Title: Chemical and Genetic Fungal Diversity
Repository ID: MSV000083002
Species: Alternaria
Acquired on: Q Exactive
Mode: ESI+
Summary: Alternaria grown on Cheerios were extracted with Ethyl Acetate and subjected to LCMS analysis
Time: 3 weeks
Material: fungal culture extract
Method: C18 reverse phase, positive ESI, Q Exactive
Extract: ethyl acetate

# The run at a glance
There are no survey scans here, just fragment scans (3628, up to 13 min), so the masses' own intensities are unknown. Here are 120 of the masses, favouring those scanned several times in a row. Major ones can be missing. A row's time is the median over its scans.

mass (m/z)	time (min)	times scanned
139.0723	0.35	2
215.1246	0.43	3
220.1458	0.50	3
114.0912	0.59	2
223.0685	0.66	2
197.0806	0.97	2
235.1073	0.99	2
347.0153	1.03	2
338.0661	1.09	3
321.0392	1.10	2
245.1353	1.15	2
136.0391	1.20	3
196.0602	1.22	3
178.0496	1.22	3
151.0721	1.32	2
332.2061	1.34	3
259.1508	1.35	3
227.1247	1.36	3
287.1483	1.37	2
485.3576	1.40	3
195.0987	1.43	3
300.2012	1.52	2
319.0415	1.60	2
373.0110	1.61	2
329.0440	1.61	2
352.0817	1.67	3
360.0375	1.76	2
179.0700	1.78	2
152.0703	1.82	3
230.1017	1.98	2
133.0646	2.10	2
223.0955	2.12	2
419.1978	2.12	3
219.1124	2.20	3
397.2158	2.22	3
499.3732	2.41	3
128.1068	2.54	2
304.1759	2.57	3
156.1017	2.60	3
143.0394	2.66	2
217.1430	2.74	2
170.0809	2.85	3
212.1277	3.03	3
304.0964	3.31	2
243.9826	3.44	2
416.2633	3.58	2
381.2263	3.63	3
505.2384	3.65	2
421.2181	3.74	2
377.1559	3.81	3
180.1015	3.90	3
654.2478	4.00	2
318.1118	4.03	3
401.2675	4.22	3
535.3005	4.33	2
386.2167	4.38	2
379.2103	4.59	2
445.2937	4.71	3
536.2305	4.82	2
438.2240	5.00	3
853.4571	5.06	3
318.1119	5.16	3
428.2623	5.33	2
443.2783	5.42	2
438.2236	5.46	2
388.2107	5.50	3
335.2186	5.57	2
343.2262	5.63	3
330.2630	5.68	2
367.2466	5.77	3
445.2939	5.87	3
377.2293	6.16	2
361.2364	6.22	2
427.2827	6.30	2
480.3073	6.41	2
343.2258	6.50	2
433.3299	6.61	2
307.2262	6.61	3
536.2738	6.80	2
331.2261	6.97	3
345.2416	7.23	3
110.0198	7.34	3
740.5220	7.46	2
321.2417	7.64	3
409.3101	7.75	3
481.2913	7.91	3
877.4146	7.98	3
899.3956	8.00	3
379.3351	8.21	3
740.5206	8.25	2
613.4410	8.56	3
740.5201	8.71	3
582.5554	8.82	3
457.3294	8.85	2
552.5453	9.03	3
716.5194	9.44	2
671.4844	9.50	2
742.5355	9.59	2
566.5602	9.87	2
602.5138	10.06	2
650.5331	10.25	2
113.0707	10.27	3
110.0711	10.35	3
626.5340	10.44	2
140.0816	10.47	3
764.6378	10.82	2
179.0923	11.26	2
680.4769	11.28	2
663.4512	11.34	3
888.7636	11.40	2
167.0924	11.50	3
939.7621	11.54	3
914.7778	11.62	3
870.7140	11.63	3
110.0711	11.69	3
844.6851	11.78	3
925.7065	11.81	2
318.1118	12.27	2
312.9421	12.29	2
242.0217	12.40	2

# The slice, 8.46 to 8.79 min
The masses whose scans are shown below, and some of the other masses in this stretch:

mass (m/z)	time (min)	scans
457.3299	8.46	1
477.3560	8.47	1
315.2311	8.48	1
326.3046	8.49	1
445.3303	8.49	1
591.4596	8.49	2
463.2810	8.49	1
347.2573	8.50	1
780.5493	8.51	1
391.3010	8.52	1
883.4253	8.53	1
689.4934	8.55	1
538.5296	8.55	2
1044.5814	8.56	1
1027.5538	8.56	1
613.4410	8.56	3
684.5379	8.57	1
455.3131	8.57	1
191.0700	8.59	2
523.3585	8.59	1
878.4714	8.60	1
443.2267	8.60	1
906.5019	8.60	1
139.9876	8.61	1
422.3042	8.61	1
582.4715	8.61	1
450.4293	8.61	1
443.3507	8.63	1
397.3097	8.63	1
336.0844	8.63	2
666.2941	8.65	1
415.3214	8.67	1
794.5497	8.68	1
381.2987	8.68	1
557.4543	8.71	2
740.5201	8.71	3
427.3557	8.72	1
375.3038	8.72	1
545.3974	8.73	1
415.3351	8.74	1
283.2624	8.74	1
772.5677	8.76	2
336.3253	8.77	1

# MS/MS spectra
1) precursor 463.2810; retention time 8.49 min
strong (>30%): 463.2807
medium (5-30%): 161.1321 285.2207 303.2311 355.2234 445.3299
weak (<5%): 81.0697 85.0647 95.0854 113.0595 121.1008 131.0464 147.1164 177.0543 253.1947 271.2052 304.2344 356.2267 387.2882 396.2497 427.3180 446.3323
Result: Ion C28H40NaO4+, likely [M+Na]+ of C28H40O4; structure open. Estimated probability 0.78.
Structure candidates for C28H40O4 [M+Na]+, most likely first: Jiangxienone, CC(C)C(C)C=CC(C)C1CCC2C(=CC(=O)OC3(C)CCC=CC3=O)C(=O)CCC21C (0.43); none of these (0.57)
Annotated peaks: m/z 81.0697 C6H9+; m/z 85.0647 C5H9O+; m/z 95.0854 C7H11+; m/z 113.0595 C6H9O2+; m/z 131.0464 C7H8NaO+; m/z 147.1164 C11H15+; m/z 161.1321 C12H17+; m/z 177.0543 C10H9O3+; m/z 253.1947 C19H25+; m/z 271.2052 C19H27O+; m/z 285.2207 C20H29O+; m/z 303.2311 C20H31O2+; m/z 355.2234 C21H32NaO3+; m/z 387.2882 C25H39O3+ (C3HNaO lost); m/z 463.2807 C28H40NaO4+ precursor

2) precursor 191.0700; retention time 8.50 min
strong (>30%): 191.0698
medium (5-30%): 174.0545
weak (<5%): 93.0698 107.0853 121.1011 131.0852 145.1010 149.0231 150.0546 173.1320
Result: Probably not a sample metabolite as such: calcium adduct ion, CaC5H15N2O3+. This scan alone may not settle the call. Estimated probability 0.73.

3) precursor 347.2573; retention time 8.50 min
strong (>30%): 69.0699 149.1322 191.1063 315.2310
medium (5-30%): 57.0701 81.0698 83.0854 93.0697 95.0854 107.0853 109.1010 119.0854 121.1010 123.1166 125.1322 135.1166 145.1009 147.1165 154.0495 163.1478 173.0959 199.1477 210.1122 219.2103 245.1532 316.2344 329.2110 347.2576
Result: Ion C22H35O3+, likely [M+H]+ of C22H34O3; structure open. Estimated probability 0.82.
Structure candidates for C22H34O3 [M+H]+, most likely first: Volemolide, COC12CCC3(C)C(CCC3C(C)C=CC(C)C(C)C)C1=CC(=O)O2 (0.43); COC(=O)C1=CC(=O)CCC2(C)C1CCC2C(C)C=CC(C)C(C)C (0.06); Demethylincisterol A5, CC(=CC(C)C1CCC2C3=CC(=O)OC3(O)CCC21C)C(C)C(C)C (0.04); none of these (0.47)
Annotated peaks: m/z 57.0701 C4H9+; m/z 69.0699 C5H9+; m/z 81.0698 C6H9+; m/z 83.0854 C6H11+; m/z 93.0697 C7H9+; m/z 95.0854 C7H11+; m/z 107.0853 C8H11+; m/z 109.1010 C8H13+; m/z 119.0854 C9H11+; m/z 123.1166 C9H15+; m/z 125.1322 C9H17+; m/z 135.1166 C10H15+; m/z 145.1009 C11H13+; m/z 147.1165 C11H15+; m/z 149.1322 C11H17+; m/z 163.1478 C12H19+; m/z 173.0959 C12H13O+; m/z 191.1063 C12H15O2+; m/z 199.1477 C15H19+; m/z 219.2103 C16H27+; m/z 245.1532 C16H21O2+; m/z 315.2310 C21H31O2+ (CH4O lost); m/z 347.2576 C22H35O3+ precursor

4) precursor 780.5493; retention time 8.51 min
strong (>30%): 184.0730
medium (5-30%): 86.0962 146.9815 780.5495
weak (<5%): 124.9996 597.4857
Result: Likely the lipid PC 36:5 (C44H78NO8P, [M+H]+). Estimated probability 0.82.
Annotated peaks: m/z 86.0962 C5H12N+; m/z 124.9996 C2H6O4P+; m/z 184.0730 C5H15NO4P+; m/z 780.5495 C44H79NO8P+ precursor

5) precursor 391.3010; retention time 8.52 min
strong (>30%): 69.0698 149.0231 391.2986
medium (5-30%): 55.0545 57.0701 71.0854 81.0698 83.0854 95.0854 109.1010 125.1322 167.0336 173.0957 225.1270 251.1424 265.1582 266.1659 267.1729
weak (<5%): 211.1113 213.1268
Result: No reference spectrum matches. No formula scored well. Fragments with one fitting formula: 125.1322 C9H17+, 109.1010 C8H13+, 95.0854 C7H11+, 83.0854 C6H11+, 81.0698 C6H9+, 71.0854 C5H11+, 69.0698 C5H9+, 57.0701 C4H9+, 55.0545 C4H7+.

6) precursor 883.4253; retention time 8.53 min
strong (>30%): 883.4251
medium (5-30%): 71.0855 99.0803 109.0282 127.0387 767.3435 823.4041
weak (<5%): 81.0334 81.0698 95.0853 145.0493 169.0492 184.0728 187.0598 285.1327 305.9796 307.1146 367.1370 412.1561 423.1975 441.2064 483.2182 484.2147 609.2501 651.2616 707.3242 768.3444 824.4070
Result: Ion C42H68NaO18+, likely [M+Na]+ of C42H68O18; structure open. Estimated probability 0.77.
Annotated peaks: m/z 71.0855 C5H11+; m/z 81.0334 C5H5O+; m/z 81.0698 C6H9+; m/z 95.0853 C7H11+; m/z 99.0803 C6H11O+; m/z 109.0282 C6H5O2+; m/z 127.0387 C6H7O3+; m/z 145.0493 C6H9O4+; m/z 169.0492 C8H9O4+; m/z 187.0598 C8H11O5+; m/z 285.1327 C14H21O6+; m/z 307.1146 C14H20NaO6+; m/z 367.1370 C18H23O8+; m/z 423.1975 C20H32NaO8+; m/z 441.2064 C29H29O4+; m/z 483.2182 C22H36NaO10+; m/z 609.2501 C28H42NaO13+; m/z 651.2616 C30H44NaO14+; m/z 707.3242 C34H52NaO14+; m/z 767.3435 C36H56NaO16+; m/z 883.4251 C42H68NaO18+ precursor

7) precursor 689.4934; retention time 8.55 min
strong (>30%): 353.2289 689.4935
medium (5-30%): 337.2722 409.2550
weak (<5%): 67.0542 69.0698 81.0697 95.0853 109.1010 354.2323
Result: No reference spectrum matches. No formula scored well. Fragments with one fitting formula: 95.0853 C7H11+, 81.0697 C6H9+.

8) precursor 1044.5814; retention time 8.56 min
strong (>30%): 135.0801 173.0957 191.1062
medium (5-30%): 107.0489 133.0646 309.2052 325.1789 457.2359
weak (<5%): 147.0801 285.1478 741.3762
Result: Ion C63H82NO12+, likely [M+NH4]+ of C63H78O12; structure open. Estimated probability 0.77.
Annotated peaks: m/z 107.0489 C7H7O+; m/z 133.0646 C9H9O+; m/z 135.0801 C9H11O+; m/z 147.0801 C10H11O+; m/z 173.0957 C12H13O+; m/z 191.1062 C12H15O2+; m/z 285.1478 C18H21O3+; m/z 309.2052 C18H29O4+; m/z 325.1789 C21H25O3+; m/z 457.2359 C30H33O4+; m/z 741.3762 C48H53O7+

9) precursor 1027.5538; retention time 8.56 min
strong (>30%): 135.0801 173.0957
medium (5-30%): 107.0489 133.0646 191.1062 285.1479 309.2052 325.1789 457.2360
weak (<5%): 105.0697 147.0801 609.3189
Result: Comes out with scan 8, and together they fit one molecule, C63H78O12, as [M+NH4]+ there and [M+H]+ here. That would make the ion C63H79O12+.
Annotated peaks: m/z 105.0697 C8H9+; m/z 107.0489 C7H7O+; m/z 133.0646 C9H9O+; m/z 135.0801 C9H11O+; m/z 147.0801 C10H11O+; m/z 173.0957 C12H13O+; m/z 191.1062 C12H15O2+; m/z 285.1479 C18H21O3+; m/z 309.2052 C18H29O4+; m/z 325.1789 C21H25O3+; m/z 457.2360 C30H33O4+; m/z 609.3189 C39H45O6+

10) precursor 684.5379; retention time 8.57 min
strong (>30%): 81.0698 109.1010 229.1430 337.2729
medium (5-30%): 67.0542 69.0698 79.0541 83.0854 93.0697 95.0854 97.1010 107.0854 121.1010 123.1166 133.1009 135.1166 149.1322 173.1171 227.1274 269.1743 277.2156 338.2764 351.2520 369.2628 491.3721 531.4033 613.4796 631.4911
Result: Ion formula probably C39H74NO8+. This scan alone may not settle the call. Estimated probability 0.72.
Annotated peaks: m/z 67.0542 C5H7+; m/z 69.0698 C5H9+; m/z 79.0541 C6H7+; m/z 81.0698 C6H9+; m/z 83.0854 C6H11+; m/z 93.0697 C7H9+; m/z 95.0854 C7H11+; m/z 97.1010 C7H13+; m/z 107.0854 C8H11+; m/z 109.1010 C8H13+; m/z 123.1166 C9H15+; m/z 133.1009 C10H13+; m/z 135.1166 C10H15+; m/z 149.1322 C11H17+; m/z 173.1171 C9H17O3+; m/z 227.1274 C12H19O4+; m/z 229.1430 C12H21O4+; m/z 269.1743 C15H25O4+; m/z 277.2156 C18H29O2+; m/z 337.2729 C21H37O3+; m/z 351.2520 C21H35O4+; m/z 369.2628 C21H37O5+; m/z 613.4796 C39H65O5+; m/z 631.4911 C39H67O6+ (2 H2O + NH3 lost)

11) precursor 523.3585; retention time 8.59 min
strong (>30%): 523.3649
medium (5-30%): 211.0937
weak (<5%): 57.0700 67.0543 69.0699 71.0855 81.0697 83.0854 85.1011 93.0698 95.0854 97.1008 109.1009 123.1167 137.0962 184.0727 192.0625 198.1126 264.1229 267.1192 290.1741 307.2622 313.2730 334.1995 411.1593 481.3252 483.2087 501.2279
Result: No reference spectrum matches. No formula scored well. Fragments with one fitting formula: 137.0962 C9H13O+, 123.1167 C9H15+, 109.1009 C8H13+, 97.1008 C7H13+, 95.0854 C7H11+, 93.0698 C7H9+, 85.1011 C6H13+, 83.0854 C6H11+, 81.0697 C6H9+, 71.0855 C5H11+, 69.0699 C5H9+, 67.0543 C5H7+, 57.0700 C4H9+.

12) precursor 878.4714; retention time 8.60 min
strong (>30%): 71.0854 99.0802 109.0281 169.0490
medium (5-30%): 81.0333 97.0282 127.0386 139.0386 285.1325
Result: Elutes with scan 6, and together they fit one molecule, C42H68O18, as [M+Na]+ there and [M+NH4]+ here. So this ion is probably C42H72NO18+.
Annotated peaks: m/z 71.0854 C5H11+; m/z 81.0333 C5H5O+; m/z 97.0282 C5H5O2+; m/z 99.0802 C6H11O+; m/z 109.0281 C6H5O2+; m/z 127.0386 C6H7O3+; m/z 139.0386 C7H7O3+; m/z 169.0490 C8H9O4+; m/z 285.1325 C14H21O6+

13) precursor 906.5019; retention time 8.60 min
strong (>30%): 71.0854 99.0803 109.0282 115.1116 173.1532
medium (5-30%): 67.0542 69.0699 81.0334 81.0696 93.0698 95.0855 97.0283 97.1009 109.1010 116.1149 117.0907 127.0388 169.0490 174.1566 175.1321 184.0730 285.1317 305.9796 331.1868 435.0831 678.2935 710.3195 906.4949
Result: Ion formula probably C44H76NO18+. Estimated probability 0.69.
Annotated peaks: m/z 67.0542 C5H7+; m/z 69.0699 C5H9+; m/z 71.0854 C5H11+; m/z 81.0334 C5H5O+; m/z 81.0696 C6H9+; m/z 93.0698 C7H9+; m/z 95.0855 C7H11+; m/z 97.0283 C5H5O2+; m/z 97.1009 C7H13+; m/z 99.0803 C6H11O+; m/z 109.0282 C6H5O2+; m/z 109.1010 C8H13+; m/z 115.1116 C7H15O+; m/z 117.0907 C6H13O2+; m/z 127.0388 C6H7O3+; m/z 169.0490 C8H9O4+; m/z 173.1532 C10H21O2+; m/z 175.1321 C9H19O3+; m/z 678.2935 C30H48NO16+; m/z 710.3195 C31H52NO17+; m/z 906.4949 C44H76NO18+ precursor

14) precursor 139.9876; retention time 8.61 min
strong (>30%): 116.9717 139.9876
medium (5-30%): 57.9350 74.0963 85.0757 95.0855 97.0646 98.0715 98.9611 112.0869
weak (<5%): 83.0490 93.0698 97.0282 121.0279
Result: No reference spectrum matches. No formula scored well.

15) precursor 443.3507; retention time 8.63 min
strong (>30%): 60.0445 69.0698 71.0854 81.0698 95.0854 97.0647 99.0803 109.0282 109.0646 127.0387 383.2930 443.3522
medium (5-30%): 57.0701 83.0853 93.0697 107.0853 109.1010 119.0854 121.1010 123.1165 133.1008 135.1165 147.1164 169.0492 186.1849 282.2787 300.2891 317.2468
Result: Ion C29H47O3+, likely [M+H]+ of C29H46O3; structure open. Estimated probability 0.82.
Structure candidates for C29H46O3 [M+H]+, most likely first: C=CC(CCC(C)C1CCC2C3CCC4=CC(=O)CCC4(C)C3CCC12C)(OO)C(C)C (0.24); CC12CCC(=O)C=C1CCC1C2CCC2(C)C(CCCCCCCCCC(=O)O)CCC12 (0.04); Testosterone decanoate, CCCCCCCCCC(=O)OC1CCC2C3CCC4=CC(=O)CCC4(C)C3CCC12C (0.04); CCC(CCC(C)C1CCC2C3CCC4=CC(=O)CCC4(C)C3CCC12C)C(C)C(=O)O (0.03); none of these (0.65)
Annotated peaks: m/z 57.0701 C4H9+; m/z 69.0698 C5H9+; m/z 71.0854 C5H11+; m/z 81.0698 C6H9+; m/z 83.0853 C6H11+; m/z 93.0697 C7H9+; m/z 95.0854 C7H11+; m/z 97.0647 C6H9O+; m/z 99.0803 C6H11O+; m/z 107.0853 C8H11+; m/z 109.0282 C6H5O2+; m/z 109.0646 C7H9O+; m/z 109.1010 C8H13+; m/z 119.0854 C9H11+; m/z 123.1165 C9H15+; m/z 127.0387 C6H7O3+; m/z 133.1008 C10H13+; m/z 135.1165 C10H15+; m/z 147.1164 C11H15+; m/z 317.2468 C21H33O2+; m/z 383.2930 C26H39O2+ (C3H8O lost); m/z 443.3522 C29H47O3+ precursor

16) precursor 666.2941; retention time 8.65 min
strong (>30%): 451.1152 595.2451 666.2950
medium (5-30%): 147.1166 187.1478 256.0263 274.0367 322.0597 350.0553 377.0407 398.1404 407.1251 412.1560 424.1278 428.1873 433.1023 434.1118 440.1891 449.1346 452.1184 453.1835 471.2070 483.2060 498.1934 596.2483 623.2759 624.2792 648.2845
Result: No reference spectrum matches. No formula scored well. Fragments with one fitting formula: 147.1166 C11H15+.

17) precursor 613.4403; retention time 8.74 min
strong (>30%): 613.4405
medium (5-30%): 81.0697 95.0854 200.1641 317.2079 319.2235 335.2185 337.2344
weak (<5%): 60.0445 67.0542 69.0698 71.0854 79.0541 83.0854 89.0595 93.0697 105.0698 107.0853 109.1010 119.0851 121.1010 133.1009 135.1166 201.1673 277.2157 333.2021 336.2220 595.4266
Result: Ion formula probably C33H61N2O8+. This scan alone may not settle the call. Estimated probability 0.78.
Annotated peaks: m/z 60.0445 C2H6NO+; m/z 67.0542 C5H7+; m/z 69.0698 C5H9+; m/z 71.0854 C5H11+; m/z 79.0541 C6H7+; m/z 81.0697 C6H9+; m/z 83.0854 C6H11+; m/z 93.0697 C7H9+; m/z 95.0854 C7H11+; m/z 105.0698 C8H9+; m/z 107.0853 C8H11+; m/z 109.1010 C8H13+; m/z 119.0851 C9H11+; m/z 133.1009 C10H13+; m/z 135.1166 C10H15+; m/z 200.1641 C11H22NO2+; m/z 277.2157 C18H29O2+; m/z 333.2021 C15H29N2O6+; m/z 613.4405 C33H61N2O8+ precursor

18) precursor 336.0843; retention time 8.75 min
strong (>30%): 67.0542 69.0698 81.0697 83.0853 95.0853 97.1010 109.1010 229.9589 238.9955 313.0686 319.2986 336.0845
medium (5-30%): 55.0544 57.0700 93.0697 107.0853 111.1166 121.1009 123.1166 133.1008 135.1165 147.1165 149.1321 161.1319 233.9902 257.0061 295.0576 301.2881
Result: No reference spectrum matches. No formula scored well. Fragments with one fitting formula: 135.1165 C10H15+, 133.1008 C10H13+, 123.1166 C9H15+, 111.1166 C8H15+, 109.1010 C8H13+, 107.0853 C8H11+, 97.1010 C7H13+, 95.0853 C7H11+, 93.0697 C7H9+, 83.0853 C6H11+, 81.0697 C6H9+, 69.0698 C5H9+, 67.0542 C5H7+, 57.0700 C4H9+, 55.0544 C4H7+.

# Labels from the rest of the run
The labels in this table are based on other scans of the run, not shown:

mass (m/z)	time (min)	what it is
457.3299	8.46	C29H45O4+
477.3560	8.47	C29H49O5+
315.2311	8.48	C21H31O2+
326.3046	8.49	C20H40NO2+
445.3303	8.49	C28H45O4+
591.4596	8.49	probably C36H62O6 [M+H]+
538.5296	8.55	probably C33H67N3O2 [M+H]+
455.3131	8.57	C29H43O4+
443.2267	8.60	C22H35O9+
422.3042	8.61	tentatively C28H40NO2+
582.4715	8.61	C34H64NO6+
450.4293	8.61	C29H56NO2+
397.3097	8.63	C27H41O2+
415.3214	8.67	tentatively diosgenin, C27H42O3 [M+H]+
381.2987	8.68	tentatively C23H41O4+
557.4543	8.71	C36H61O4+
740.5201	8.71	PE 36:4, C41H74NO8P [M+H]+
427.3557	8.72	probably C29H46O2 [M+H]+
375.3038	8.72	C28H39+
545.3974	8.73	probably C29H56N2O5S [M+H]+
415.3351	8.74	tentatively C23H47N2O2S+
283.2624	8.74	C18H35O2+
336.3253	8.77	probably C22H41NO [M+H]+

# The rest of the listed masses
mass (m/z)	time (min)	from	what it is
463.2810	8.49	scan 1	probably C28H40O4 [M+Na]+
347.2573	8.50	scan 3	probably C22H34O3 [M+H]+
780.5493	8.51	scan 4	likely PC 36:5, C44H78NO8P [M+H]+
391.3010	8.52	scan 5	unlabelled
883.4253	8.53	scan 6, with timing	probably [M+Na]+ of the molecule that gives 878.4714 (C42H68O18)
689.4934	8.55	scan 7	unlabelled
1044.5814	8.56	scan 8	probably C63H78O12 [M+NH4]+
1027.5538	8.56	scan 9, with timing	probably [M+H]+ of the molecule that gives 1044.5814 (C63H78O12)
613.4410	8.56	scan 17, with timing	tentatively C33H61N2O8+, though it may just be [M+Na]+ of the molecule that gives 591.4596 (C36H62O6)
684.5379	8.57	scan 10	tentatively C39H74NO8+
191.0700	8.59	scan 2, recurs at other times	probably a calcium adduct ion (perhaps background, or a peak's tail)
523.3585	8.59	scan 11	unlabelled
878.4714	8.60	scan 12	probably C42H68O18 [M+NH4]+
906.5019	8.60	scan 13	tentatively C44H76NO18+
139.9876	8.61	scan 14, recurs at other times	unlabelled (perhaps background, or a peak's tail)
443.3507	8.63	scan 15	probably C29H46O3 [M+H]+
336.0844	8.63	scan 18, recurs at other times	unlabelled (perhaps background, or a peak's tail)
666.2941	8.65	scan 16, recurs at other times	unlabelled (perhaps background, or a peak's tail)
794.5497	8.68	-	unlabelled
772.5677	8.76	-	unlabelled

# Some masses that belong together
- At 8.56 min, 2 masses probably come from one molecule, C63H78O12: 1044.5814 [M+NH4]+ and 1027.5538 [M+H]+.
- At 8.60 min, 2 masses probably come from one molecule, C42H68O18: 878.4714 [M+NH4]+ and 883.4253 [M+Na]+.